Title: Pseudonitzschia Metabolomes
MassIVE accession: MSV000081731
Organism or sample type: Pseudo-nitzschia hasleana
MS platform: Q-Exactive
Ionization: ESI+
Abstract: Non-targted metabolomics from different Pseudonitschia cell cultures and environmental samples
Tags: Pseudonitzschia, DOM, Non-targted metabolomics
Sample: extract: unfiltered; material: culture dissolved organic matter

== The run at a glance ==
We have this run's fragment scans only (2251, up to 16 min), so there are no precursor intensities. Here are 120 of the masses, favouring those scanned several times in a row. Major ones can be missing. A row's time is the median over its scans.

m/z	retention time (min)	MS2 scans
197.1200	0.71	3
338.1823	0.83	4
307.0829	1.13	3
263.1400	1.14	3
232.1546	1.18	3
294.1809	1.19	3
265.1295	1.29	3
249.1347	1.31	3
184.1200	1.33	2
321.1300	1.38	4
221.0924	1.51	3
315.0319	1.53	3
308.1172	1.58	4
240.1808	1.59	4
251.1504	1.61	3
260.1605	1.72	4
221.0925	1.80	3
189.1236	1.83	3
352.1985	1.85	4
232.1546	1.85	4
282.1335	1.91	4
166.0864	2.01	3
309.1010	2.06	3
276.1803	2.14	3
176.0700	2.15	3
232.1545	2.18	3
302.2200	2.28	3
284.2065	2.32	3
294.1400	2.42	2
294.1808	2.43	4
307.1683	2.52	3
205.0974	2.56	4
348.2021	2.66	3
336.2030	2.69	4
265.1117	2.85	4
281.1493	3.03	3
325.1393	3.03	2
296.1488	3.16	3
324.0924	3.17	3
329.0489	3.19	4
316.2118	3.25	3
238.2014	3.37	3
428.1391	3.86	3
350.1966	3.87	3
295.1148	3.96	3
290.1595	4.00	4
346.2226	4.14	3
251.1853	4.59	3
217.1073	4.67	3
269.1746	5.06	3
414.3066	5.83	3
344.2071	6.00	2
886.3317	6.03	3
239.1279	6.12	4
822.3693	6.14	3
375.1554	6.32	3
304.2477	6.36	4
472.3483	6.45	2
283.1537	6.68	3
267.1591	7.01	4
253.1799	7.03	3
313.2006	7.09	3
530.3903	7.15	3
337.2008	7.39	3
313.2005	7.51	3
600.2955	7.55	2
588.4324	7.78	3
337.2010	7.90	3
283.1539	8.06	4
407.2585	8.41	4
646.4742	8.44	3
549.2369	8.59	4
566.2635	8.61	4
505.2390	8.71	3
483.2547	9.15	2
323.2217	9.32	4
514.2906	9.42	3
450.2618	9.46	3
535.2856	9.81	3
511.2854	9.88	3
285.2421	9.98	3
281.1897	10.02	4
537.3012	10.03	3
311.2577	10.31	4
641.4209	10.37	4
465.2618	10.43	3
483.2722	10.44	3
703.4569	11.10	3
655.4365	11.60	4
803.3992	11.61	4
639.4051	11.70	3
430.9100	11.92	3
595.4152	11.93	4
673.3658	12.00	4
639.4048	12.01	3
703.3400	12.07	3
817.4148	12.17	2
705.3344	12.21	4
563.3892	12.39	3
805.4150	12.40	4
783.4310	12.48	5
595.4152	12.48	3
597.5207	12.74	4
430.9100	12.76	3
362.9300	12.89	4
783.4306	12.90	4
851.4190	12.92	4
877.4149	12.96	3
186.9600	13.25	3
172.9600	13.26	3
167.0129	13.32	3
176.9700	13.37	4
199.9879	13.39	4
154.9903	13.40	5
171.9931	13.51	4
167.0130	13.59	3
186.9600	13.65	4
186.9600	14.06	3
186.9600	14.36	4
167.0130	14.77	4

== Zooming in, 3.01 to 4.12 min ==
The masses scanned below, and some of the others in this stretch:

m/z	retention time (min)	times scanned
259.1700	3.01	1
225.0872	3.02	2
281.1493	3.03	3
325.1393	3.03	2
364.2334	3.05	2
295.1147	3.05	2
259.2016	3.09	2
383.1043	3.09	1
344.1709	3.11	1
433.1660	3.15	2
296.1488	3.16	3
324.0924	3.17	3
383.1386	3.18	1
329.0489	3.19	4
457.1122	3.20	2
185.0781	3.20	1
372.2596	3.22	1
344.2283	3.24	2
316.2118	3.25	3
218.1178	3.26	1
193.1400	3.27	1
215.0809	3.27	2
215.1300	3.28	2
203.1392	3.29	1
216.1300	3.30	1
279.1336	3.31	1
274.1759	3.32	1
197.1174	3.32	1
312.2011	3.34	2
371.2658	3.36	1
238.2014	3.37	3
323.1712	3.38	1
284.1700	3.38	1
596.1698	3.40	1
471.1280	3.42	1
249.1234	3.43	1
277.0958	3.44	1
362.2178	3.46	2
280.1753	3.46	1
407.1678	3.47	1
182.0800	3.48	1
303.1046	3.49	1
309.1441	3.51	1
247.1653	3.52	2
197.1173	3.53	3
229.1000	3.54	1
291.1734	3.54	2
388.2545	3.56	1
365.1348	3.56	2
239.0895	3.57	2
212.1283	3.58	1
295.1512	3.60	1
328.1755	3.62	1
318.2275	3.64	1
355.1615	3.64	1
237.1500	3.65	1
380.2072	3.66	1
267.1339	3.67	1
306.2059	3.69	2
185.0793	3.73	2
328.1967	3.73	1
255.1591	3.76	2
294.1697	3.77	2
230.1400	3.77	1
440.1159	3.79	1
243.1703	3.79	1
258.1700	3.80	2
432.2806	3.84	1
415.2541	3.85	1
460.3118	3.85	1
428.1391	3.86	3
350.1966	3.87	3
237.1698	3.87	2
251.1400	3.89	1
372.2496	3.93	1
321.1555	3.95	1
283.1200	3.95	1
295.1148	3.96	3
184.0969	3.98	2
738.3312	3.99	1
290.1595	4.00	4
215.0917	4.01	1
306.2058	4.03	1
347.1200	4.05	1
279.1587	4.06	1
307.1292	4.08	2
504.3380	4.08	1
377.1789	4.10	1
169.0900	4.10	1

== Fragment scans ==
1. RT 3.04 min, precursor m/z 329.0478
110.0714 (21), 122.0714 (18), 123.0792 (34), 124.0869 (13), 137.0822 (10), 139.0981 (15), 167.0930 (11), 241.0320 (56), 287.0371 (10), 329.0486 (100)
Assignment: The ion is C11H14NaO10+. This ion alone may not settle the call.

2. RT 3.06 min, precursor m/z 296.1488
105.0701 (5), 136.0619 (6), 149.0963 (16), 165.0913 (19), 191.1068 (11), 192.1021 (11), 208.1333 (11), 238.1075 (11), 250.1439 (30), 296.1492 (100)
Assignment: Ion C15H22NO5+, likely [M+H]+ of C15H21NO5; structure open. Estimated probability 0.87.
Annotated peaks: 105.0701: C8H9+; 149.0963: C10H13O+; 165.0913: C10H13O2+; 191.1068: C12H15O2+; 192.1021: C11H14NO2+; 208.1333: C12H18NO2+ (C3H4O3 lost); 238.1075: C12H16NO4+ (C3H6O lost); 250.1439: C14H20NO3+ (CH2O2 lost); 296.1492: C15H22NO5+ precursor

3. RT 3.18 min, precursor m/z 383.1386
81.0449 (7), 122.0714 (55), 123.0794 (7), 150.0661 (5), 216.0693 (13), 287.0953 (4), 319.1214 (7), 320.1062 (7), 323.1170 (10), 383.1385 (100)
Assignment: Ion C16H23N4O5S+, likely [M+H]+ of C16H22N4O5S; structure open. Estimated probability 0.78.
Annotated peaks: 81.0449: C4H5N2+; 122.0714: C6H8N3+; 123.0794: C6H9N3+•; 150.0661: C7H8N3O+; 216.0693: C9H14NO3S+; 287.0953: C13H19O5S+ (C3H4N4 lost); 320.1062: C15H18N3O3S+ (CH5NO2 lost); 323.1170: C14H19N4O3S+ (C2H4O2 lost); 383.1385: C16H23N4O5S+ precursor

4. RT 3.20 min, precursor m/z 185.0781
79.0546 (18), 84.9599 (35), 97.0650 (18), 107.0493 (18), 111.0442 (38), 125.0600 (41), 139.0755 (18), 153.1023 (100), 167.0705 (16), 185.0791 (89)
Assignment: Fragments with one fitting formula: 111.0442 C6H7O2+.

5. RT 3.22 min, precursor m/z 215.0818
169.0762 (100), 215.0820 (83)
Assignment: Ion C12H11N2O2+, likely [M+H]+ of C12H10N2O2; structure open. Estimated probability 0.86.
Annotated peaks: 169.0762: C11H9N2+ (CH2O2 lost); 215.0820: C12H11N2O2+ precursor
Candidates for C12H10N2O2 [M+H]+, with the chance of each: 4,9-dihydro-3H-pyrido[3,4-b]indole-3-carboxylic acid, O=C(O)C1Cc2c([nH]c3ccccc23)C=N1: 0.32; something else: 0.68

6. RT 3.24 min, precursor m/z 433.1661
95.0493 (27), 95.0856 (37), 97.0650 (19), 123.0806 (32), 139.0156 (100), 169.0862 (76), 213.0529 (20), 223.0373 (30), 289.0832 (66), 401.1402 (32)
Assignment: Precursor loses CH4O to 401.1402. Fragments with one fitting formula: 123.0806 C8H11O+, 97.0650 C6H9O+, 95.0856 C7H11+, 95.0493 C6H7O+.

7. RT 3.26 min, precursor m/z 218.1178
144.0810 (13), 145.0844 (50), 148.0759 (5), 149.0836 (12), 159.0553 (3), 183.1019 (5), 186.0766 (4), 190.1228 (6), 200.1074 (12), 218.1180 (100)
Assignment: The ion is C13H16NO2+.

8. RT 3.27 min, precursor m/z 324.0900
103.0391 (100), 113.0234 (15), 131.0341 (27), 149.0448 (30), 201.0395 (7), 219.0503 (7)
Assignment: Formula candidates: C15H18NO5S+, score 0.66; C9H19NNaO10+, score 0.31. The first would be C15H17NO5S as [M+H]+. If C15H18NO5S+: assigned ions: 149.0448 C5H9O5+, 131.0341 C5H7O4+, 113.0234 C5H5O3+, 103.0391 C4H7O3+.

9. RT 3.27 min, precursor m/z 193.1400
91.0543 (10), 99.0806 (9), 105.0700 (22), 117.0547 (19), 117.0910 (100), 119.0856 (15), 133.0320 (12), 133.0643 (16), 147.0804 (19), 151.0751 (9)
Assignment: No annotation.

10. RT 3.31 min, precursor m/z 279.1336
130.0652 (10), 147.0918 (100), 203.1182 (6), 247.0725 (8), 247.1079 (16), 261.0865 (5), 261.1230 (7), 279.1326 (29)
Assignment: Likely alpha-ribazole, Cc1cc2ncn(C3OC(CO)C(O)C3O)c2cc1C (C14H18N2O4, [M+H]+). Estimated probability 0.78. Class: Nucleoside and nucleotide analogues.
Annotated peaks: 130.0652: C9H8N+; 147.0918: C9H11N2+ from *n1cnc2cc(C)c(C)cc21; 203.1182: C12H15N2O+ (C2H4O3 lost); 247.1079: C13H15N2O3+ (CH4O lost); 261.1230: C14H17N2O3+ (H2O lost); 279.1326: C14H19N2O4+ precursor
Candidates for C14H18N2O4 [M+H]+, with the chance of each: alpha-ribazole, Cc1cc2ncn(C3OC(CO)C(O)C3O)c2cc1C: 0.78; something else: 0.22

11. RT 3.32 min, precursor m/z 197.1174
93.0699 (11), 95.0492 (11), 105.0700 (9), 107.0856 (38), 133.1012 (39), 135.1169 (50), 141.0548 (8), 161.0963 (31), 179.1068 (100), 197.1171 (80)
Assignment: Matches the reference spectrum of Loliolide. Formula C11H16O3, ion [M+H]+, structure CC1(C)CC(O)CC2(C)OC(=O)C=C12. Compound class: Benzofurans.
Annotated peaks: 93.0699: C7H9+; 95.0492: C6H7O+; 105.0700: C8H9+ (C3H8O3 lost); 107.0856: C8H11+ (C3H6O3 lost); 133.1012: C10H13+ (CH2O2 + H2O lost); 135.1169: C10H15+ (CH2O3 lost); 161.0963: C11H13O+ (2 H2O lost); 179.1068: C11H15O2+ (H2O lost); 197.1171: C11H17O3+ precursor

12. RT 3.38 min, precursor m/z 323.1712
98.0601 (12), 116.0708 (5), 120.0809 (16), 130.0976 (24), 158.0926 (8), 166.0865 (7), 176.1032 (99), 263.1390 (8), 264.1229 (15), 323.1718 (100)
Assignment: C15H23N4O4+ fits the precursor's mass; [M+H]+ of C15H22N4O4. Structure not assigned.
Annotated peaks: 98.0601: C5H8NO+; 116.0708: C5H10NO2+; 120.0809: C8H10N+; 130.0976: C5H12N3O+; 158.0926: C6H12N3O2+; 166.0865: C9H12NO2+; 176.1032: C6H14N3O3+; 263.1390: C14H19N2O3+ (CH4N2O lost); 264.1229: C14H18NO4+ (CH5N3 lost); 323.1718: C15H23N4O4+ precursor

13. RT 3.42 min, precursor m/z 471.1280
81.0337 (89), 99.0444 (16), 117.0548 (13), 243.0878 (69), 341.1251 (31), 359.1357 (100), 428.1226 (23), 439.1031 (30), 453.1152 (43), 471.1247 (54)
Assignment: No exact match. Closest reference: flavin mononucleotide, Cc1cc2nc3c(O)nc(=O)nc-3n(CC(O)C(O)C(O)COP(=O)(O)O)c2cc1C ([M+H]+ 457.1119), shifted by +14.0157 (+CH2). Likely C18H23N4O9P, observed as [M+H]+. The scaffold is a hypothesis.
Annotated peaks: 81.0337: C5H5O+; 99.0444: C5H7O2+; 117.0548: C5H9O3+; 243.0878: C12H11N4O2+; 341.1251: C17H17N4O4+; 359.1357: C17H19N4O5+; 428.1226: C17H23N3O8P+ (HNCO lost); 439.1031: C17H20N4O8P+ (CH4O lost); 471.1247: C18H24N4O9P+ precursor

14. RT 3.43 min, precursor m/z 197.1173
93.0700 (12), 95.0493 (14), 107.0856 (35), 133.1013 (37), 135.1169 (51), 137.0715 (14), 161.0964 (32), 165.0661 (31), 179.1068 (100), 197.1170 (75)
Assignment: [M+H]+ of Loliolide (C11H16O3); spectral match. CC1(C)CC(O)CC2(C)OC(=O)C=C12. Class: Organoheterocyclic compounds > Benzofurans.
Annotated peaks: 93.0700: C7H9+; 95.0493: C6H7O+; 107.0856: C8H11+ (C3H6O3 lost); 133.1013: C10H13+ (CH2O2 + H2O lost); 135.1169: C10H15+ (CH2O3 lost); 161.0964: C11H13O+ (2 H2O lost); 179.1068: C11H15O2+ (H2O lost); 197.1170: C11H17O3+ precursor

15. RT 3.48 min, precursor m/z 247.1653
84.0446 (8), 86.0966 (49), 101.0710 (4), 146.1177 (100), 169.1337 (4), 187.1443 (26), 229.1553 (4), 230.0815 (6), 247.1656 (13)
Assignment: Ion C11H23N2O4+, likely [M+H]+ of C11H22N2O4; structure open. Estimated probability 0.99. Class: Carboxylic acids and derivatives.
Annotated peaks: 84.0446: C4H6NO+; 86.0966: C5H12N+; 101.0710: C4H9N2O+; 146.1177: C7H16NO2+; 169.1337: C9H17N2O+ (C2H6O3 lost); 187.1443: C9H19N2O2+ (C2H4O2 lost); 229.1553: C11H21N2O3+ (H2O lost); 247.1656: C11H23N2O4+ precursor
Candidates for C11H22N2O4 [M+H]+, with the chance of each: CCC(C)C(NC(=O)C(N)C(C)O)C(=O)OC (in silico): 0.07; COC(=O)C(CC(C)C)NC(=O)C(N)C(C)O (in silico): 0.06; something else: 0.87

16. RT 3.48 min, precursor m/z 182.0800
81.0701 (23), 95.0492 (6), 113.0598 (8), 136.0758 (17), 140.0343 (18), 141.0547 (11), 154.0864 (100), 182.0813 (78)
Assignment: Precursor loses C3H6 to 140.0343. Fragments with one fitting formula: 154.0864 C8H12NO2+, 141.0547 C7H9O3+, 140.0343 C6H6NO3+, 136.0758 C8H10NO+, 113.0598 C6H9O2+, 95.0492 C6H7O+, 81.0701 C6H9+. Often a marker: 136.0758 (tyrosine immonium); isomers are possible.

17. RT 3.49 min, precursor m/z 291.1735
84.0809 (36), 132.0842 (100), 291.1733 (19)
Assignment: Ion C13H27N2O3S+, likely [M+H]+ of C13H26N2O3S; structure open. Estimated probability 0.99. Class: Carboxylic acids and derivatives.
Annotated peaks: 84.0809: C5H10N+; 132.0842: C6H14NS+; 291.1733: C13H27N2O3S+ precursor

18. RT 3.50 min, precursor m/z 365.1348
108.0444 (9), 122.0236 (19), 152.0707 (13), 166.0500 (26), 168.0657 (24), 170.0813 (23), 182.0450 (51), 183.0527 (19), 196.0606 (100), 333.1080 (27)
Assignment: Ion C17H21N2O7+; neutral C17H20N2O7, RDBE 9; structure open.
Annotated peaks: 108.0444: C6H6NO+; 122.0236: C6H4NO2+; 152.0707: C8H10NO2+; 166.0500: C8H8NO3+; 168.0657: C8H10NO3+; 170.0813: C8H12NO3+; 182.0450: C8H8NO4+; 183.0527: C8H9NO4+•; 196.0606: C9H10NO4+; 333.1080: C16H17N2O6+ (CH4O lost)

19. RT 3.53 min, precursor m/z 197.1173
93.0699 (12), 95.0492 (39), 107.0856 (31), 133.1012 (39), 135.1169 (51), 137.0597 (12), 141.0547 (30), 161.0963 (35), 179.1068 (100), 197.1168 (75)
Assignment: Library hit: Loliolide; C11H16O3; [M+H]+; CC1(C)CC(O)CC2(C)OC(=O)C=C12. Compound class: Organoheterocyclic compounds > Benzofurans.
Annotated peaks: 93.0699: C7H9+; 95.0492: C6H7O+; 107.0856: C8H11+ (C3H6O3 lost); 133.1012: C10H13+ (CH2O2 + H2O lost); 135.1169: C10H15+ (CH2O3 lost); 137.0597: C8H9O2+ (C3H8O lost); 161.0963: C11H13O+ (2 H2O lost); 179.1068: C11H15O2+ (H2O lost); 197.1168: C11H17O3+ precursor

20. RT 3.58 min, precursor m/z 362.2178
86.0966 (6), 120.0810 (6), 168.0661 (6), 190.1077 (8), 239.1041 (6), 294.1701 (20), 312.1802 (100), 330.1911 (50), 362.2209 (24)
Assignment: Ion C17H32NO7+, likely [M+H]+ of C17H31NO7; structure open. Estimated probability 0.94.
Annotated peaks: 86.0966: C5H12N+; 120.0810: C8H10N+; 168.0661: C8H10NO3+; 190.1077: C8H16NO4+; 294.1701: C16H24NO4+; 312.1802: C16H26NO5+; 330.1911: C16H28NO6+ (CH4O lost); 362.2209: C17H32NO7+ precursor

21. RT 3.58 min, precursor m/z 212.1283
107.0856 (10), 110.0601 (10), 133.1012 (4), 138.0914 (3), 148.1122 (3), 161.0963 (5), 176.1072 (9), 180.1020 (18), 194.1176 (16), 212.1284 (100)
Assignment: The ion is C11H18NO3+. Estimated probability 0.99.
Annotated peaks: 107.0856: C8H11+; 110.0601: C6H8NO+; 133.1012: C10H13+ (CH5NO3 lost); 138.0914: C8H12NO+ (C3H6O2 lost); 148.1122: C10H14N+ (CH2O2 + H2O lost); 176.1072: C11H14NO+ (2 H2O lost); 180.1020: C10H14NO2+ (CH4O lost); 194.1176: C11H16NO2+ (H2O lost); 212.1284: C11H18NO3+ precursor

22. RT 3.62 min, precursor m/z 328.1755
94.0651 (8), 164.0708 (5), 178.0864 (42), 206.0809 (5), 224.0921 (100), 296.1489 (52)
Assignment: Best ion formula, uncertain: C16H26NO6+. Estimated probability 0.60.
Annotated peaks: 94.0651: C6H8N+; 164.0708: C9H10NO2+; 178.0864: C10H12NO2+; 224.0921: C11H14NO4+; 296.1489: C15H22NO5+ (CH4O lost)

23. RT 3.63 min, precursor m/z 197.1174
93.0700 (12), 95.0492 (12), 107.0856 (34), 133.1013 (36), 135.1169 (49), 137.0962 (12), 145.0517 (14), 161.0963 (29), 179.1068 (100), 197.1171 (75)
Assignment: Neutral formula C11H16O3 ([M+H]+); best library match Loliolide, SMILES CC1(C)CC(O)CC2(C)OC(=O)C=C12.
Annotated peaks: 93.0700: C7H9+; 95.0492: C6H7O+; 107.0856: C8H11+ (C3H6O3 lost); 133.1013: C10H13+ (CH2O2 + H2O lost); 135.1169: C10H15+ (CH2O3 lost); 137.0962: C9H13O+ (C2H4O2 lost); 161.0963: C11H13O+ (2 H2O lost); 179.1068: C11H15O2+ (H2O lost); 197.1171: C11H17O3+ precursor

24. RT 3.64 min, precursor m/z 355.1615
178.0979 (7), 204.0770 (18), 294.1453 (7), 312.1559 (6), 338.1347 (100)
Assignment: Best ion formula, uncertain: C15H23N4O6+. Estimated probability 0.81.
Annotated peaks: 178.0979: C9H12N3O+; 204.0770: C10H10N3O2+; 294.1453: C14H20N3O4+ (CH3NO2 lost); 312.1559: C14H22N3O5+ (HNCO lost); 338.1347: C15H20N3O6+ (NH3 lost)

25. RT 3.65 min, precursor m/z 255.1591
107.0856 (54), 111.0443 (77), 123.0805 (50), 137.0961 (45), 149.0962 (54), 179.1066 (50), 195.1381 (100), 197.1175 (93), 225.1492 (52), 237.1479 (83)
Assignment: The ion is C14H23O4+. Estimated probability 0.98.
Annotated peaks: 107.0856: C8H11+; 111.0443: C6H7O2+; 123.0805: C8H11O+; 137.0961: C9H13O+; 149.0962: C10H13O+; 179.1066: C11H15O2+ (C3H8O2 lost); 195.1381: C12H19O2+ (C2H4O2 lost); 197.1175: C11H17O3+ (C3H6O lost); 225.1492: C13H21O3+ (CH2O lost); 237.1479: C14H21O3+ (H2O lost)

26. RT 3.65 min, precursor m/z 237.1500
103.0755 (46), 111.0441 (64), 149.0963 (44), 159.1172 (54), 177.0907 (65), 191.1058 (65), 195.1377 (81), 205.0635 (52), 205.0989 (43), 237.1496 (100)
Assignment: Fragments with one fitting formula: 159.1172 C12H15+, 149.0963 C10H13O+, 111.0441 C6H7O2+, 103.0755 C5H11O2+.

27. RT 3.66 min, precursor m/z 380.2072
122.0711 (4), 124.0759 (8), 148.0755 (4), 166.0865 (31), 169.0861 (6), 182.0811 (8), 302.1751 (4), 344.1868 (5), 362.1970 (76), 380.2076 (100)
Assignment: Ion C20H30NO6+, likely [M+H]+ of C20H29NO6; structure open. Estimated probability 0.83.
Annotated peaks: 124.0759: C7H10NO+; 148.0755: C9H10NO+; 166.0865: C9H12NO2+; 169.0861: C9H13O3+; 182.0811: C9H12NO3+; 302.1751: C18H24NO3+ (C2H6O3 lost); 344.1868: C20H26NO4+ (2 H2O lost); 362.1970: C20H28NO5+ (H2O lost); 380.2076: C20H30NO6+ precursor

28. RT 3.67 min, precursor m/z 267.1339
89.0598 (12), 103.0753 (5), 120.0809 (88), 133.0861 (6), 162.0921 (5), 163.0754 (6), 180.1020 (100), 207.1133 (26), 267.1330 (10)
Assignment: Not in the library, but it fragments like 3-hydroxypentanoyl phenylalanine (CCC(O)CC(=O)NC(Cc1ccccc1)C(=O)O) offset by +0.9952 = +N -CH. Likely C13H18N2O4, observed as [M+H]+. Treat the relationship as a lead only.
Annotated peaks: 120.0809: C8H10N+; 163.0754: C10H11O2+; 180.1020: C10H14NO2+ (C3H5NO2 lost); 207.1133: C11H15N2O2+ (C2H4O2 lost); 267.1330: C13H19N2O4+ precursor

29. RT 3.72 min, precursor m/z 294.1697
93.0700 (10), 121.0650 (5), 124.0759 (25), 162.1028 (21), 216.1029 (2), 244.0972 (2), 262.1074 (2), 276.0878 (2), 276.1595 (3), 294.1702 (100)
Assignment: The ion is C16H24NO4+. Estimated probability 0.91.
Annotated peaks: 93.0700: C7H9+; 121.0650: C8H9O+; 124.0759: C7H10NO+; 216.1029: C13H14NO2+; 276.1595: C16H22NO3+ (H2O lost); 294.1702: C16H24NO4+ precursor

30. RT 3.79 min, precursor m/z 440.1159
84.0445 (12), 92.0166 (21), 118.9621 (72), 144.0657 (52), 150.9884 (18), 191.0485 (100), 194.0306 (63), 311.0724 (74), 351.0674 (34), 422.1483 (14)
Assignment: Precursor loses C5H7NO3 to 311.0724. Fragments with one fitting formula: 144.0657 C6H10NO3+, 84.0445 C4H6NO+. Formula candidates: C15H26N3O8S2+, score 0.37.

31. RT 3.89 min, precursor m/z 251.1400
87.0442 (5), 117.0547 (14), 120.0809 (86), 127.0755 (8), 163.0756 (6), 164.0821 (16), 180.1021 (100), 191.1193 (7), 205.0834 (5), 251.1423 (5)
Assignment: Tentatively COC(=O)C(Cc1ccccc1)NC(=O)C(C)N or a related isomer (C13H18N2O3, [M+H]+). Estimated probability 0.61. Class: Carboxylic acids and derivatives.
Annotated peaks: 87.0442: C4H7O2+; 117.0547: C5H9O3+; 120.0809: C8H10N+; 127.0755: C7H11O2+; 163.0756: C10H11O2+ (C3H8N2O lost); 180.1021: C10H14NO2+ (C3H5NO lost); 251.1423: C13H19N2O3+ precursor

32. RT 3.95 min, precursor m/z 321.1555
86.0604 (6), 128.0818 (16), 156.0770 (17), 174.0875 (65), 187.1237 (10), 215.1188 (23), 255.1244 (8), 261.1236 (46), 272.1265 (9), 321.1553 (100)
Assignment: Ion C15H21N4O4+, likely [M+H]+ of C15H20N4O4; structure open. Estimated probability 0.96. Class: Carboxylic acids and derivatives.
Annotated peaks: 86.0604: C4H8NO+; 128.0818: C5H10N3O+; 156.0770: C6H10N3O2+; 174.0875: C6H12N3O3+; 187.1237: C12H15N2+; 215.1188: C13H15N2O+; 255.1244: C14H15N4O+; 261.1236: C14H17N2O3+ (CH4N2O lost); 272.1265: C14H16N4O2+•; 321.1553: C15H21N4O4+ precursor
Candidates for C15H20N4O4 [M+H]+, with the chance of each: NC(N)=NCCCC(=O)C(=O)NC(Cc1ccccc1)C(=O)O (in silico): 0.19; NC(N)=NCCC(C=O)C(=O)NC(Cc1ccccc1)C(=O)O (in silico): 0.03; something else: 0.78

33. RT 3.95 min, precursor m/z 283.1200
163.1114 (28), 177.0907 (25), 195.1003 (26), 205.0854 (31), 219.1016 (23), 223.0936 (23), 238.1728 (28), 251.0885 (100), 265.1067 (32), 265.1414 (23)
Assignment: Unknown.

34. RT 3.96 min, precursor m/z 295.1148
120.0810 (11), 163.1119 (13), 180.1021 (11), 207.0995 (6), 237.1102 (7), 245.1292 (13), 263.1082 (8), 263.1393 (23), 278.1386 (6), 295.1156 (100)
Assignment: Fragments with one fitting formula: 163.1119 C11H15O+, 120.0810 C8H10N+. Often a marker: 120.0810 (phenylalanine immonium); isomers are possible.

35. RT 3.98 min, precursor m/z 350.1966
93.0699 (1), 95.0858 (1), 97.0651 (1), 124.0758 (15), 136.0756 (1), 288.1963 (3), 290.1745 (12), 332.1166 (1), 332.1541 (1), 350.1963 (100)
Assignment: Best ion formula, uncertain: C19H28NO5+. Estimated probability 0.86.
Annotated peaks: 93.0699: C7H9+; 95.0858: C7H11+; 97.0651: C6H9O+; 124.0758: C7H10NO+; 136.0756: C8H10NO+; 288.1963: C18H26NO2+ (CH2O3 lost); 290.1745: C17H24NO3+ (C2H4O2 lost); 350.1963: C19H28NO5+ precursor

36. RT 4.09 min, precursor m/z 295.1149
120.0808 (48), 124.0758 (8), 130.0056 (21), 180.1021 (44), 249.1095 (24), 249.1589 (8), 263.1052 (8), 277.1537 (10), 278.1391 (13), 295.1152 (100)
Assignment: Precursor loses CH2O2 to 249.1095. Fragments with one fitting formula: 124.0758 C7H10NO+, 120.0808 C8H10N+. Often a marker: 120.0808 (phenylalanine immonium); isomers are possible. Formula candidates: C11H23N2O3S2+, score 0.22.

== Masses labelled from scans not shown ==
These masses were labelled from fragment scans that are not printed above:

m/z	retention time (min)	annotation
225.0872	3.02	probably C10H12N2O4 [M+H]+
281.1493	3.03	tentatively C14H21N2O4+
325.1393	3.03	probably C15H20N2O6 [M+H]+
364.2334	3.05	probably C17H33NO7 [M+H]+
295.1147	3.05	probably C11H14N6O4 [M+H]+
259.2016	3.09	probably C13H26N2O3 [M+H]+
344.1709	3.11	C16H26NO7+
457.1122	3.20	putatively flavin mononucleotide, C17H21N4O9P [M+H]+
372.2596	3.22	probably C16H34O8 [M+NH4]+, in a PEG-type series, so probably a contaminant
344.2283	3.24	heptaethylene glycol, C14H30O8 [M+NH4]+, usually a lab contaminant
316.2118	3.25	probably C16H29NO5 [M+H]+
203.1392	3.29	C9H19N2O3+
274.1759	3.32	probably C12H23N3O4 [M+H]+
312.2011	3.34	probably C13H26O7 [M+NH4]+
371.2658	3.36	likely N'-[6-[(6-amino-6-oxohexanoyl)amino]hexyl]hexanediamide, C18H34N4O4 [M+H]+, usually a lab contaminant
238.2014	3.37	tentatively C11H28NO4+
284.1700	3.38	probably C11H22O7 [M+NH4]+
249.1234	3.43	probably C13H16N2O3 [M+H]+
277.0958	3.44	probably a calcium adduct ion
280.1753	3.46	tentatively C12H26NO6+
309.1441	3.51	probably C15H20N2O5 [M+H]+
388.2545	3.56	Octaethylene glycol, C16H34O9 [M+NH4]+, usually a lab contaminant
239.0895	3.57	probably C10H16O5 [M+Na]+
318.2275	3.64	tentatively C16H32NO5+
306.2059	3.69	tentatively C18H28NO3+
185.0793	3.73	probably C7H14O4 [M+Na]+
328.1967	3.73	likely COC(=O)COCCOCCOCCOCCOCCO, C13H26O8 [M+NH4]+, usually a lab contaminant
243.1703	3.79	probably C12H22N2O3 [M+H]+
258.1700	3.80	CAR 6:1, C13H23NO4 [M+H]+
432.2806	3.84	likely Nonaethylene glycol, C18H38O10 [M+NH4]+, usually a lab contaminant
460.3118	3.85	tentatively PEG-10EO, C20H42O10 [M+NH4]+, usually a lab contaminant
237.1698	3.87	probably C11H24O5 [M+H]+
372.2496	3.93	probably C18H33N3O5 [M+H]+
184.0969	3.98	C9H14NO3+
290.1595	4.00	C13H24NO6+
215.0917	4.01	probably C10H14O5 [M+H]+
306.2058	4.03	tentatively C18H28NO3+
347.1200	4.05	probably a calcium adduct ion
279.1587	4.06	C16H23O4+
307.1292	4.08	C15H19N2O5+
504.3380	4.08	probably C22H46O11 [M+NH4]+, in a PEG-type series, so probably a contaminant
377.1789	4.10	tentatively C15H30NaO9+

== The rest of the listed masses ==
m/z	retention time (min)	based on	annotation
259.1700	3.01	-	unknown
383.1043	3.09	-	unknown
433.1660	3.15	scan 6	unknown
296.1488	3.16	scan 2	probably C15H21NO5 [M+H]+
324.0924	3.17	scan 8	unknown
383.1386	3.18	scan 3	probably C16H22N4O5S [M+H]+
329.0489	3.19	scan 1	probably C11H14NaO10+
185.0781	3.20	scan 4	unknown
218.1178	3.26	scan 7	probably C13H16NO2+
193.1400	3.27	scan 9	unknown
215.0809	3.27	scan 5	probably C12H10N2O2 [M+H]+
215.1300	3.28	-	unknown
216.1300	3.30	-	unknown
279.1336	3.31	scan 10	likely alpha-ribazole, C14H18N2O4 [M+H]+
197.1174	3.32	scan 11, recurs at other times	putatively Loliolide, C11H16O3 [M+H]+ (perhaps background, or a peak's tail)
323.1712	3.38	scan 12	probably C15H22N4O4 [M+H]+
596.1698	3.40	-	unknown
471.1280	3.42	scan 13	probably C18H23N4O9P [M+H]+
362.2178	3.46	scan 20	probably C17H31NO7 [M+H]+
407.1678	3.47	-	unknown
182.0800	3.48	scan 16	unknown
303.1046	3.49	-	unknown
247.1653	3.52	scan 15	probably C11H22N2O4 [M+H]+
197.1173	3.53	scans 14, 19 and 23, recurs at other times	putatively Loliolide, C11H16O3 [M+H]+ (perhaps background, or a peak's tail)
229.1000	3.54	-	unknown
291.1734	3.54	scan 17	probably C13H26N2O3S [M+H]+
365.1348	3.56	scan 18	C17H21N2O7+
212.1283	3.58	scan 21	C11H18NO3+
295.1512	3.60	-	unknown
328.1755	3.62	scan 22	tentatively C16H26NO6+
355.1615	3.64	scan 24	tentatively C15H23N4O6+
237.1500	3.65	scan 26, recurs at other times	unknown (perhaps background, or a peak's tail)
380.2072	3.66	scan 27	probably C20H29NO6 [M+H]+
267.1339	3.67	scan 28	probably C13H18N2O4 [M+H]+
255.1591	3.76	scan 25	C14H23O4+
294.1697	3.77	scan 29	C16H24NO4+
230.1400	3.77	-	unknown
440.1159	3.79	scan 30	unknown
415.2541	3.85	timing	probably [M+H]+ of the molecule that gives 432.2806 (likely Nonaethylene glycol), usually a lab contaminant
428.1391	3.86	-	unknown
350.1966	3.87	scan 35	tentatively C19H28NO5+
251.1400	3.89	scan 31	tentatively COC(=O)C(Cc1ccccc1)NC(=O)C(C)N or an isomer, C13H18N2O3 [M+H]+
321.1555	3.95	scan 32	probably C15H20N4O4 [M+H]+
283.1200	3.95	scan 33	unknown
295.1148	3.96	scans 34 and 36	unknown
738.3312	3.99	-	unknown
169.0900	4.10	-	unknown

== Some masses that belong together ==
- At 3.84 min, 2 masses probably come from one molecule, likely Nonaethylene glycol (C18H38O10), usually a lab contaminant: 432.2806 [M+NH4]+ and 415.2541 [M+H]+.